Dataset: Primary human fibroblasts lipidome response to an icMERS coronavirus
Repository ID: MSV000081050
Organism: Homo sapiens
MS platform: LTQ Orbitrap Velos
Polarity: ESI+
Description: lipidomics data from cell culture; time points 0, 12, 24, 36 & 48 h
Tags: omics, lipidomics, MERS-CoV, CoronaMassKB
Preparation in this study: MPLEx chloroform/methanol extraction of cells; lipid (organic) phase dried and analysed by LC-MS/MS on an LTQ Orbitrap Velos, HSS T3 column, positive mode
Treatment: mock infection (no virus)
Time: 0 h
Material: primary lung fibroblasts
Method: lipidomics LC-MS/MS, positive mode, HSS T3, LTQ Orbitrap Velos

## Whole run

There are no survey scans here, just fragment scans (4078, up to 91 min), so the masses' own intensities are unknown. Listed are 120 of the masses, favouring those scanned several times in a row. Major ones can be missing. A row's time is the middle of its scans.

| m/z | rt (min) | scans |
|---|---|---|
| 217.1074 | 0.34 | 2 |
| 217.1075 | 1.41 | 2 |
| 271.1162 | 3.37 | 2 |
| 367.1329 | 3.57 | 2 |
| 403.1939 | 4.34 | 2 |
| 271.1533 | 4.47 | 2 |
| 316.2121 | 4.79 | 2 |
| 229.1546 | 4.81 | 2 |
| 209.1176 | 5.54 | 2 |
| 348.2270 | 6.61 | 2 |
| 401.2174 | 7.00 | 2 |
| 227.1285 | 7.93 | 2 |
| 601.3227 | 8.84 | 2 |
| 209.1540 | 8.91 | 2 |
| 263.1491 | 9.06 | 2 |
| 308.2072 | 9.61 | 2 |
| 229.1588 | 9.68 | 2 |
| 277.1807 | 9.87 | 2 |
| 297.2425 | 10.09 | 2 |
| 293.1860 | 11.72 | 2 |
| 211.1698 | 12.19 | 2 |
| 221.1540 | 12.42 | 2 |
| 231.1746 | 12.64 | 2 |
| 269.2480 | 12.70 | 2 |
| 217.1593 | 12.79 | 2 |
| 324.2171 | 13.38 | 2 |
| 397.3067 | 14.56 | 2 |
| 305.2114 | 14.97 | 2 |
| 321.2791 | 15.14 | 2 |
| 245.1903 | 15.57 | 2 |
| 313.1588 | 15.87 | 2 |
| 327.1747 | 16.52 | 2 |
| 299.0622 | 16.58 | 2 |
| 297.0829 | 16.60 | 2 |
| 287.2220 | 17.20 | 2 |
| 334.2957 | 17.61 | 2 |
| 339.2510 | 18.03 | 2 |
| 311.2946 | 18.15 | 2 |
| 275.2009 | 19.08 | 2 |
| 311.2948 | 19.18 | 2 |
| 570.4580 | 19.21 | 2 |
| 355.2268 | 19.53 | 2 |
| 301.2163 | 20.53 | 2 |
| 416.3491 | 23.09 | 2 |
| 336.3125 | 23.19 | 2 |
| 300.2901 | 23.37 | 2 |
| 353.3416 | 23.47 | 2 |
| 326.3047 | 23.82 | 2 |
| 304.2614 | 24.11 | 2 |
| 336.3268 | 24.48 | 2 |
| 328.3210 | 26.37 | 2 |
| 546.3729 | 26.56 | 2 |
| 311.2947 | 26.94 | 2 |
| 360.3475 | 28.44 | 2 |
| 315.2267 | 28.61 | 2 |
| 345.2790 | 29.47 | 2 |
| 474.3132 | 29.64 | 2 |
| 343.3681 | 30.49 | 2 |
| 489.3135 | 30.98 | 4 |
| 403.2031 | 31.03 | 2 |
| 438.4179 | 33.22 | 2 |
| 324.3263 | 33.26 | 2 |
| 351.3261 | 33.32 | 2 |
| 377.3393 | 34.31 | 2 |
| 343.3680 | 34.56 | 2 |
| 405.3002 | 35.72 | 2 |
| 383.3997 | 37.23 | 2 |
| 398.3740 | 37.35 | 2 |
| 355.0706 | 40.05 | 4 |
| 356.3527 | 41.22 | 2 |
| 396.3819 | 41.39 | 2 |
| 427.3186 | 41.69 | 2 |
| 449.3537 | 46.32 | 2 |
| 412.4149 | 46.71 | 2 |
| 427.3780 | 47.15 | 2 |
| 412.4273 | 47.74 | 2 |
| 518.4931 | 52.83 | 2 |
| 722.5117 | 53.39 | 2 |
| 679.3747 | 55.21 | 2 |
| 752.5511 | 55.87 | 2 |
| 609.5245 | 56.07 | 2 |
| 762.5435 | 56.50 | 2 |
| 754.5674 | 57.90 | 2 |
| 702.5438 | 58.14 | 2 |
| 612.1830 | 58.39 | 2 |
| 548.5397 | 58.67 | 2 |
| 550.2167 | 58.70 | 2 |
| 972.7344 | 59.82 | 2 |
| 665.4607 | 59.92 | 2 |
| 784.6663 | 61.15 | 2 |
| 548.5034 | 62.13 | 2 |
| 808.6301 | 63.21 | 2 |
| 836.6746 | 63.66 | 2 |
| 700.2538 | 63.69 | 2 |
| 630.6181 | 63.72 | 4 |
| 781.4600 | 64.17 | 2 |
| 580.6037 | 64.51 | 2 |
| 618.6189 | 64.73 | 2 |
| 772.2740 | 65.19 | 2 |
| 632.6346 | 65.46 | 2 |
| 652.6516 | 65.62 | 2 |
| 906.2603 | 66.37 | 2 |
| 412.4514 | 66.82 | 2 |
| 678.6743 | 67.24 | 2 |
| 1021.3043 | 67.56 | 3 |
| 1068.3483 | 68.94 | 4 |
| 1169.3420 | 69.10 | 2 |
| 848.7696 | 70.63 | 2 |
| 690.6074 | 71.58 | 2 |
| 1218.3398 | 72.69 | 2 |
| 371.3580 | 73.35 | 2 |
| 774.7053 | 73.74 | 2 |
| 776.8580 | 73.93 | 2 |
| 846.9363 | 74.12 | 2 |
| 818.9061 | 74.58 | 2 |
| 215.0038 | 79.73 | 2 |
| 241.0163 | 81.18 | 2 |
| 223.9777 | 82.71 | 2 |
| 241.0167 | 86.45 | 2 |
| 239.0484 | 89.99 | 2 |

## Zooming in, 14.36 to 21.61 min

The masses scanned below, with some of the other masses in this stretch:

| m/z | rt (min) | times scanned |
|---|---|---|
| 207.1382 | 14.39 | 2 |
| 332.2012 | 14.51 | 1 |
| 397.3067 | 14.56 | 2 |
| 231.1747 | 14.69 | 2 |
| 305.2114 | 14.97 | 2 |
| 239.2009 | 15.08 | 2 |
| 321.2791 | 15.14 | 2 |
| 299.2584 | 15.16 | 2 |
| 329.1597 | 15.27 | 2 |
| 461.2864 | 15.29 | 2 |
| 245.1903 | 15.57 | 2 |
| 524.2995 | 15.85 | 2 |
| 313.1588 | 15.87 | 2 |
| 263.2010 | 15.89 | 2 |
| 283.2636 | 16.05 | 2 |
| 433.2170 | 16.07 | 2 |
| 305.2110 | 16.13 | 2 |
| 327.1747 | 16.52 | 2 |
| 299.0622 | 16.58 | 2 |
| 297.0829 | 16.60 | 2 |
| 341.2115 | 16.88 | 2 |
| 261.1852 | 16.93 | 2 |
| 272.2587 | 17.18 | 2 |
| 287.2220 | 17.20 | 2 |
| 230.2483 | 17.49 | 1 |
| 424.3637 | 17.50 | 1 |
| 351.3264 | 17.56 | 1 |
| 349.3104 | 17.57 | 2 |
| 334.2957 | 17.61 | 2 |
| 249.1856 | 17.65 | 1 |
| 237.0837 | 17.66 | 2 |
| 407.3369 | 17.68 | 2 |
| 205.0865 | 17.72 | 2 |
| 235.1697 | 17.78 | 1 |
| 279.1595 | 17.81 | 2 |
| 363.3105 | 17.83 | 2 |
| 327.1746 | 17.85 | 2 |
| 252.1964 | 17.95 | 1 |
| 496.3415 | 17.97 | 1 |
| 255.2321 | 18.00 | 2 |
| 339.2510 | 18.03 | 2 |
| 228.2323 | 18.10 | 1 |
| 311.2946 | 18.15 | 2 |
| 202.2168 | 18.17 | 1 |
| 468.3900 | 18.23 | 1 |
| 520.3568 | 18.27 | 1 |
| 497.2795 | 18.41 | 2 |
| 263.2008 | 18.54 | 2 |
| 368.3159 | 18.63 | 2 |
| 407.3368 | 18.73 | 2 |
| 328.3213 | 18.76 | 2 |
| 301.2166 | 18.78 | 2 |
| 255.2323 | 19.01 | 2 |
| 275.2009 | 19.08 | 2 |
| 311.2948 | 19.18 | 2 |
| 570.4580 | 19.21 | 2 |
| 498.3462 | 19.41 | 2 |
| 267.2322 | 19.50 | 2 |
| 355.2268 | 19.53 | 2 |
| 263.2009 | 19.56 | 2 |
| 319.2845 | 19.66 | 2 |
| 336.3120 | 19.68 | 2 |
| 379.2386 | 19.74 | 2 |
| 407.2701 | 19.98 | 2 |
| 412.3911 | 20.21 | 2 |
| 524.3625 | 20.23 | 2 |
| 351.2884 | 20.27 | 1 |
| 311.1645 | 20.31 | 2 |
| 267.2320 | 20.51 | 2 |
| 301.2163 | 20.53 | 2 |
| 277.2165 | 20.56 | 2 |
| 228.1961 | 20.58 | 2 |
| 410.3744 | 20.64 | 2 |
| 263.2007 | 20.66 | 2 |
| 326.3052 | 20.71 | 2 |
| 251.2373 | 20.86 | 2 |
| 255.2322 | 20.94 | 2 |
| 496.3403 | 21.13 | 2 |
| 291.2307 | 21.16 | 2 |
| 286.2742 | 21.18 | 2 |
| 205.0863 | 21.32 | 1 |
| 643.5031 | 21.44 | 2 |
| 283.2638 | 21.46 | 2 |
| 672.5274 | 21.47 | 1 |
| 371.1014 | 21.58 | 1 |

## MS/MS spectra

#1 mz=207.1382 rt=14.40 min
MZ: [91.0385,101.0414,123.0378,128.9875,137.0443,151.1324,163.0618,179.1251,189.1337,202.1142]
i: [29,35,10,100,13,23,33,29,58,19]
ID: Ion formula C13H19O2+; adduct and structure open. A better scan would help confirm this. Some main peaks are unassigned, so the spectrum may be mixed.

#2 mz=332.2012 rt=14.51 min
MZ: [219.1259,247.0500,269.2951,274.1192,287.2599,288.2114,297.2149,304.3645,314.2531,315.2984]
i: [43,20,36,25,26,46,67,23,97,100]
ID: Precursor loses CO2 to 288.2114.

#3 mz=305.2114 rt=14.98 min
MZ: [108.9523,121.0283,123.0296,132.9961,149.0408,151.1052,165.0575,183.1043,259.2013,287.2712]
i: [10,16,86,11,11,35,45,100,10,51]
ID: Ion formula C19H29O3+; adduct and structure open. A better scan would help confirm this. Some main peaks are unassigned, so the spectrum may be mixed.

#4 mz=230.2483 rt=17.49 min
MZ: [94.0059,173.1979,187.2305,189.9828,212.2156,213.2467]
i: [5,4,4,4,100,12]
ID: Ion formula probably C14H32NO+.

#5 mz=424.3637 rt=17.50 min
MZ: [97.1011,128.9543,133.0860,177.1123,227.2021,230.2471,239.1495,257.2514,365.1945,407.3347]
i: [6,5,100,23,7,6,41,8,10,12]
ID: Likely Laureth-5, CCCCCCCCCCCCOCCOCCOCCOCCOCCO or a close isomer (C22H46O6, [M+NH4]+).
Fragment ions: 97.1011: C7H13+ | 230.2471: C14H32NO+ | 239.1495: C10H23O6+ | 407.3347: C22H47O6+
Ranked candidates for C22H46O6 [M+NH4]+: Laureth-5, CCCCCCCCCCCCOCCOCCOCCOCCOCCO: 0.39 | something else: 0.61

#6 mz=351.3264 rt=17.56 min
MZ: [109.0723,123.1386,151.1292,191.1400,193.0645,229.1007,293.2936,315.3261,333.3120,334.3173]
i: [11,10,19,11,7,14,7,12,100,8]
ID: Ion formula probably C23H43O2+. A better scan would help confirm this.

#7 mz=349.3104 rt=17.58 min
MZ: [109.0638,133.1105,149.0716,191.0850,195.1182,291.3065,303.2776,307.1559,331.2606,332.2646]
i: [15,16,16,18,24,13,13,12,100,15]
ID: Ion formula C23H41O2+; adduct and structure open. A better scan would help confirm this. Some main peaks are unassigned, so the spectrum may be mixed.

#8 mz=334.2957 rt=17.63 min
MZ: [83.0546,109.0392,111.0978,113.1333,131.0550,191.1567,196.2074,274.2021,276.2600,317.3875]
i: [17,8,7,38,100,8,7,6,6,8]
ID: Ion formula probably C18H40NO4+. A better scan would help confirm this. Some main peaks are unassigned, so the spectrum may be mixed.

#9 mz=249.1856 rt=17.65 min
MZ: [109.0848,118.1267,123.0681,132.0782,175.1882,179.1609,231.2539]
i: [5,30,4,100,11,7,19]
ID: Ion formula probably C16H25O2+. A better scan would help confirm this. Some main peaks are unassigned, so the spectrum may be mixed.

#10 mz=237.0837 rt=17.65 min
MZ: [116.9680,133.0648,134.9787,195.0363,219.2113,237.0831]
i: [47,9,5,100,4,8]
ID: Likely inorganic or metal-containing ion.

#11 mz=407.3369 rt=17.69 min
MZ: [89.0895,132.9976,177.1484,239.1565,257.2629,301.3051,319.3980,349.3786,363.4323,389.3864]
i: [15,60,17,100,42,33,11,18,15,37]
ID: Ion formula probably C22H47O6+. A better scan would help confirm this. Some main peaks are unassigned, so the spectrum may be mixed.

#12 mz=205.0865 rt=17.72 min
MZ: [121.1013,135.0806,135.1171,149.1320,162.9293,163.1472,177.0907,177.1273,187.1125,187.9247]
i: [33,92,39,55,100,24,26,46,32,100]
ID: Ion formula probably C12H13O3+. The call may need more than this one scan.

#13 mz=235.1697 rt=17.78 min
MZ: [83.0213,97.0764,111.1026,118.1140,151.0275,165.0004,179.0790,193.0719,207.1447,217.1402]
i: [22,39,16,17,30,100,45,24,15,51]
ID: Ion formula probably C15H23O2+. A better scan would help confirm this. Some main peaks are unassigned, so the spectrum may be mixed.

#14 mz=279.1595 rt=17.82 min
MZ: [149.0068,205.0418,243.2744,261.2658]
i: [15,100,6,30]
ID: Ion formula C16H23O4+; adduct and structure open. A better scan would help confirm this. Some main peaks are unassigned, so the spectrum may be mixed.

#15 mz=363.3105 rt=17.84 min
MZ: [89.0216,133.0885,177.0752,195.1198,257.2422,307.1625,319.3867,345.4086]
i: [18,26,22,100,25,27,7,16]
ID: Ion formula probably C20H43O5+. Some main peaks are unassigned, so the spectrum may be mixed.

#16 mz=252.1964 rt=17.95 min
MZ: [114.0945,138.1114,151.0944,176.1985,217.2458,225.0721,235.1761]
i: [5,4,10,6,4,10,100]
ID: Ion formula probably C15H26NO2+. A better scan would help confirm this. Some main peaks are unassigned, so the spectrum may be mixed.

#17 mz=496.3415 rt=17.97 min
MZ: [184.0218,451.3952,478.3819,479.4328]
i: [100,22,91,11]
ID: Ion formula probably C24H51NO7P+. A better scan would help confirm this. Some main peaks are unassigned, so the spectrum may be mixed.

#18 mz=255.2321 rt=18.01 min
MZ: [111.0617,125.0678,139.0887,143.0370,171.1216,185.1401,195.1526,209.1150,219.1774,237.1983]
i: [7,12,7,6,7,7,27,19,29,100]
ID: Ion formula C16H31O2+; adduct and structure open. A better scan would help confirm this. Some main peaks are unassigned, so the spectrum may be mixed.

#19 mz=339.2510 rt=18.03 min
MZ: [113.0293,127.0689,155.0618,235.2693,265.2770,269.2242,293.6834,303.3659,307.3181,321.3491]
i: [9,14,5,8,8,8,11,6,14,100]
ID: Ion formula probably C18H36NaO4+. A better scan would help confirm this. Some main peaks are unassigned, so the spectrum may be mixed.

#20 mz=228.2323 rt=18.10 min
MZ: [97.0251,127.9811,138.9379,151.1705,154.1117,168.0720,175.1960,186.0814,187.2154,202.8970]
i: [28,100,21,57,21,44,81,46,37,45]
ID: Ion formula probably C14H30NO+. A better scan would help confirm this. Some main peaks are unassigned, so the spectrum may be mixed.

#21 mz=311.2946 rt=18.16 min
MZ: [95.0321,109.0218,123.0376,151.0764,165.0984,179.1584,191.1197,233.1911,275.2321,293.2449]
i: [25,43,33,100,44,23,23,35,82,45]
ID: Ion formula probably C20H39O2+. Some main peaks are unassigned, so the spectrum may be mixed.

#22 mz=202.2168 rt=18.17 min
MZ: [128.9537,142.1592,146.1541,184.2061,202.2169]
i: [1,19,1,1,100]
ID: Ion C12H28NO+, likely [M+H]+ of C12H27NO; structure open.
Fragment ions: 142.1592: C9H20N+ | 146.1541: C8H20NO+ | 184.2061: C12H26N+ | 202.2169: C12H28NO+ (precursor)

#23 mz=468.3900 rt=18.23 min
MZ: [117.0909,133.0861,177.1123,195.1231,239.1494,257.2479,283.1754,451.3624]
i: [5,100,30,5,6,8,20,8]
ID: Tentatively Hexaethylene glycol monododecyl ether, CCCCCCCCCCCCOCCOCCOCCOCCOCCOCCO or a related isomer (C24H50O7, [M+NH4]+).
Fragment ions: 117.0909: C6H13O2+ | 195.1231: C8H19O5+ | 239.1494: C10H23O6+ | 257.2479: C16H33O2+ | 283.1754: C12H27O7+ | 451.3624: C24H51O7+
Ranked candidates for C24H50O7 [M+NH4]+: Hexaethylene glycol monododecyl ether, CCCCCCCCCCCCOCCOCCOCCOCCOCCOCCO: 0.41 | something else: 0.59

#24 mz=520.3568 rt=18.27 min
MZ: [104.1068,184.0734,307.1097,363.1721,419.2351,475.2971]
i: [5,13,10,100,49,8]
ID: Ion C30H51NO4P+, likely [M+NH4]+ of C30H47O4P; structure open.
Fragment ions: 184.0734: C5H15NO4P+ | 307.1097: C16H20O4P+ | 363.1721: C20H28O4P+ | 419.2351: C24H36O4P+ | 475.2971: C28H44O4P+
Ranked candidates for C30H47O4P [M+NH4]+: bis(2,4-ditert-butylphenyl) ethyl phosphate, CCOP(=O)(Oc1ccc(C(C)(C)C)cc1C(C)(C)C)Oc1ccc(C(C)(C)C)cc1C(C)(C)C: 0.39 | something else: 0.61

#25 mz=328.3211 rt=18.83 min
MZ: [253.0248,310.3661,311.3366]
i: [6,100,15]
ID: Ion formula C20H42NO2+; adduct and structure open. Some main peaks are unassigned, so the spectrum may be mixed.

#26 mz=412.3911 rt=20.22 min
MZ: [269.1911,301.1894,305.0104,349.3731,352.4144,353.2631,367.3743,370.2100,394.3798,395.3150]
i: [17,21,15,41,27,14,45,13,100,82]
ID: Precursor loses H2O to 394.3798.

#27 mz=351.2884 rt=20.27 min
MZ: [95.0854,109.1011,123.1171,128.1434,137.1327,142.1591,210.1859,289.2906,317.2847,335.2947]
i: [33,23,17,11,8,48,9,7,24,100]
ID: Ion formula probably C22H39O3+.

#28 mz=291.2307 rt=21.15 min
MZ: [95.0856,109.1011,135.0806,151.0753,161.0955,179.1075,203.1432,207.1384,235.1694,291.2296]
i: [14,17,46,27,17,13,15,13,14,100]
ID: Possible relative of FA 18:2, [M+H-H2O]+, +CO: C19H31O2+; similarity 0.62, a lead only. Tentative formulas, best first: C19H31O2+ 0.84. Assuming C19H31O2+: assigned ions: 235.1694 C15H23O2+, 207.1384 C13H19O2+, 203.1432 C14H19O+, 179.1075 C11H15O2+, 161.0955 C11H13O+, 151.0753 C9H11O2+, 135.0806 C9H11O+, 109.1011 C8H13+, 95.0856 C7H11+.

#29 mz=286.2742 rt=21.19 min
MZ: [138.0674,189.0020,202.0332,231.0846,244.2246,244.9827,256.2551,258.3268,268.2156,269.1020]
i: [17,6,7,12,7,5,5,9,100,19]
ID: Ion formula probably C17H36NO2+. Some main peaks are unassigned, so the spectrum may be mixed.

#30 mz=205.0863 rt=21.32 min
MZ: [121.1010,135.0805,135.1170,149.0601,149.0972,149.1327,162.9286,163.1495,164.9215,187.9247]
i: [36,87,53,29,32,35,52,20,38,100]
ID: Ion formula probably C12H13O3+. The call may need more than this one scan.

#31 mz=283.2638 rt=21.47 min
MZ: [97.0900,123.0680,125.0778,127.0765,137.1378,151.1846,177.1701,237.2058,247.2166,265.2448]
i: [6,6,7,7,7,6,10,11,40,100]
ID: Ion formula C18H35O2+; adduct and structure open. A better scan would help confirm this. Some main peaks are unassigned, so the spectrum may be mixed.

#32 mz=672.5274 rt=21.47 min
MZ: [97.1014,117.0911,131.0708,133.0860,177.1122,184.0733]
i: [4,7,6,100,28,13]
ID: Tentatively CCCCCCCCCCCCCCOCCOCCOCCOCCOCCOCCOCCOCCOCCOCCO or a related isomer (C34H70O11, [M+NH4]+). Class: Organooxygen compounds.
Fragment ions: 97.1014: C7H13+ | 117.0911: C6H13O2+ | 131.0708: C6H11O3+ | 133.0860: C6H13O3+ | 177.1122: C8H17O4+
Ranked candidates for C34H70O11 [M+NH4]+: CCCCCCCCCCCCCCOCCOCCOCCOCCOCCOCCOCCOCCOCCOCCO: 0.39 | something else: 0.61

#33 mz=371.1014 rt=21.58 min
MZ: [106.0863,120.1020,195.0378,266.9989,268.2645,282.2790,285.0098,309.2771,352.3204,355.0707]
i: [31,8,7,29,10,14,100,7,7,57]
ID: Likely siloxane background ion.

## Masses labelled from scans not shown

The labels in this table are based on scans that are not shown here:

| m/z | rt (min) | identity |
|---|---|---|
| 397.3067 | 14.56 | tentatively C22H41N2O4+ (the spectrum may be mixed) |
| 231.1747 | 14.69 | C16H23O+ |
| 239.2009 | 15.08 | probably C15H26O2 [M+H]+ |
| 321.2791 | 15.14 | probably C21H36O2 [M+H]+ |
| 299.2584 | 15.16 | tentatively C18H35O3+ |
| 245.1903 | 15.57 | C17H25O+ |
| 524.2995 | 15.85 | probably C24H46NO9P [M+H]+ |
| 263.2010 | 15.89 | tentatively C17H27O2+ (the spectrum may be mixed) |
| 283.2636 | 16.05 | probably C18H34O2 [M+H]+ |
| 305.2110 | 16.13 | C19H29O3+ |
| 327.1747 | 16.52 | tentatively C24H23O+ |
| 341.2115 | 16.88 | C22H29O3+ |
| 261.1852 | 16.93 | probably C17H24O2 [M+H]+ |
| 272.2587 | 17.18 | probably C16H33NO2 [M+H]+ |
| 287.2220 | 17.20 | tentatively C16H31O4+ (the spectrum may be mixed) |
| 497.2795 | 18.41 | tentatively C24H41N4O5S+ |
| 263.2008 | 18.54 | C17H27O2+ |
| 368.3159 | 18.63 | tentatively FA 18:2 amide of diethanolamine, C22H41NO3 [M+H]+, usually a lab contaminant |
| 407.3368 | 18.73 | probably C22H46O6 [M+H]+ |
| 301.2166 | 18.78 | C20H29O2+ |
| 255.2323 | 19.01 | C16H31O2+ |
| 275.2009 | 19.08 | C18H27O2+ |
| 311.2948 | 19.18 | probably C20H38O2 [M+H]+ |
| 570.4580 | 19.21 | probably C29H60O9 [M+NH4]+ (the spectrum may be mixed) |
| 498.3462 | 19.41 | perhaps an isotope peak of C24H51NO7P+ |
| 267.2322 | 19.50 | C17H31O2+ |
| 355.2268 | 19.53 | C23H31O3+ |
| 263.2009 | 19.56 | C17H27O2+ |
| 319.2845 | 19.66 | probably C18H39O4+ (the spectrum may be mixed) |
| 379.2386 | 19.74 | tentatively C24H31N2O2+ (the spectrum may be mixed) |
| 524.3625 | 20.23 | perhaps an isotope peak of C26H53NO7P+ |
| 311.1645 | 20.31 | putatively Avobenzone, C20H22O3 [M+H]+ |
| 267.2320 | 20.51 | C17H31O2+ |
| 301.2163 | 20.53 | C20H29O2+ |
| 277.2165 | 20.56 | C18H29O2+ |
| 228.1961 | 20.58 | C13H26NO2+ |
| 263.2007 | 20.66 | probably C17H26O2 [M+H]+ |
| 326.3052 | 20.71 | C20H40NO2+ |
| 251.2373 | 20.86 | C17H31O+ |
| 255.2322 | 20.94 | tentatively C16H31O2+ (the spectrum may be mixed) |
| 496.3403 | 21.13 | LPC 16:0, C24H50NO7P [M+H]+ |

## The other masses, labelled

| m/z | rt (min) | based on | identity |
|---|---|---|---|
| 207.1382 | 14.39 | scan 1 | probably C13H19O2+ (the spectrum may be mixed) |
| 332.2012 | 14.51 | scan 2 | not assigned |
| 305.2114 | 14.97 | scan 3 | probably C19H29O3+ (the spectrum may be mixed) |
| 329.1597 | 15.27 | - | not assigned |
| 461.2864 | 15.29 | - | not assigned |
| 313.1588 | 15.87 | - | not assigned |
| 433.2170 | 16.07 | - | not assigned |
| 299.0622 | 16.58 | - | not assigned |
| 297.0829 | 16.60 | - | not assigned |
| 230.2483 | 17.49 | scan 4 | tentatively C14H32NO+ |
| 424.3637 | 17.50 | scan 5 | likely Laureth-5 or an isomer, C22H46O6 [M+NH4]+, usually a lab contaminant |
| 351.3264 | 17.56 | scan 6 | tentatively C23H43O2+ |
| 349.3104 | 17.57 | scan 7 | probably C23H41O2+ (the spectrum may be mixed) |
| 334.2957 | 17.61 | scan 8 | tentatively C18H40NO4+ (the spectrum may be mixed) |
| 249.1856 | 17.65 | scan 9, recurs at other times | tentatively C16H25O2+ (the spectrum may be mixed) (perhaps background, or a peak's tail) |
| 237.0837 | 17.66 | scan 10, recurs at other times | probably an inorganic or metal-containing ion (perhaps background, or a peak's tail) |
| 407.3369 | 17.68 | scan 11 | tentatively C22H47O6+ (the spectrum may be mixed) |
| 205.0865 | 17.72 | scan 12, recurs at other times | tentatively C12H13O3+ (perhaps background, or a peak's tail) |
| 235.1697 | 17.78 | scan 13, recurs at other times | tentatively C15H23O2+ (the spectrum may be mixed) (perhaps background, or a peak's tail) |
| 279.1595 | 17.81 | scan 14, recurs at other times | probably C16H23O4+ (the spectrum may be mixed) (perhaps background, or a peak's tail) |
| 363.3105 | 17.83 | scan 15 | tentatively C20H43O5+ (the spectrum may be mixed) |
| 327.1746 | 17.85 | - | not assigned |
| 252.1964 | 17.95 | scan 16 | tentatively C15H26NO2+ (the spectrum may be mixed) |
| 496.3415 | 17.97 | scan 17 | tentatively C24H51NO7P+ (the spectrum may be mixed) |
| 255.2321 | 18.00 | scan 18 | probably C16H31O2+ (the spectrum may be mixed) |
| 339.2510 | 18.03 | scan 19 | tentatively C18H36NaO4+ (the spectrum may be mixed) |
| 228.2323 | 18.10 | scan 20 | tentatively C14H30NO+ (the spectrum may be mixed) |
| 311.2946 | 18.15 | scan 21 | tentatively C20H39O2+ (the spectrum may be mixed) |
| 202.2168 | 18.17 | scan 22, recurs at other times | probably C12H27NO [M+H]+ (perhaps background, or a peak's tail) |
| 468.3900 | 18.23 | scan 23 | tentatively Hexaethylene glycol monododecyl ether or an isomer, C24H50O7 [M+NH4]+, usually a lab contaminant |
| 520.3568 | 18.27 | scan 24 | probably C30H47O4P [M+NH4]+ |
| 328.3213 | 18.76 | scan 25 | probably C20H42NO2+ (the spectrum may be mixed) |
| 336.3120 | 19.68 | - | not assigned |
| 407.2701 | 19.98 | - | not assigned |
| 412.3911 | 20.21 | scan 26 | not assigned |
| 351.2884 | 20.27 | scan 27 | tentatively C22H39O3+ |
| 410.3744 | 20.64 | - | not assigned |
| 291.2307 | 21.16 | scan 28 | not assigned |
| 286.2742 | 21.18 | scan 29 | tentatively C17H36NO2+ (the spectrum may be mixed) |
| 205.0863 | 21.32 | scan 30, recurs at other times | tentatively C12H13O3+ (perhaps background, or a peak's tail) |
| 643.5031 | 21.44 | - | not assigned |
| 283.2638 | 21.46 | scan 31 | probably C18H35O2+ (the spectrum may be mixed) |
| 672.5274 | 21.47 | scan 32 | tentatively CCCCCCCCCCCCCCOCCOCCOCCOCCOCCOCCOCCOCCOCCOCCO or an isomer, C34H70O11 [M+NH4]+, usually a lab contaminant |
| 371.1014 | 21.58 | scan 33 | probably a siloxane background ion |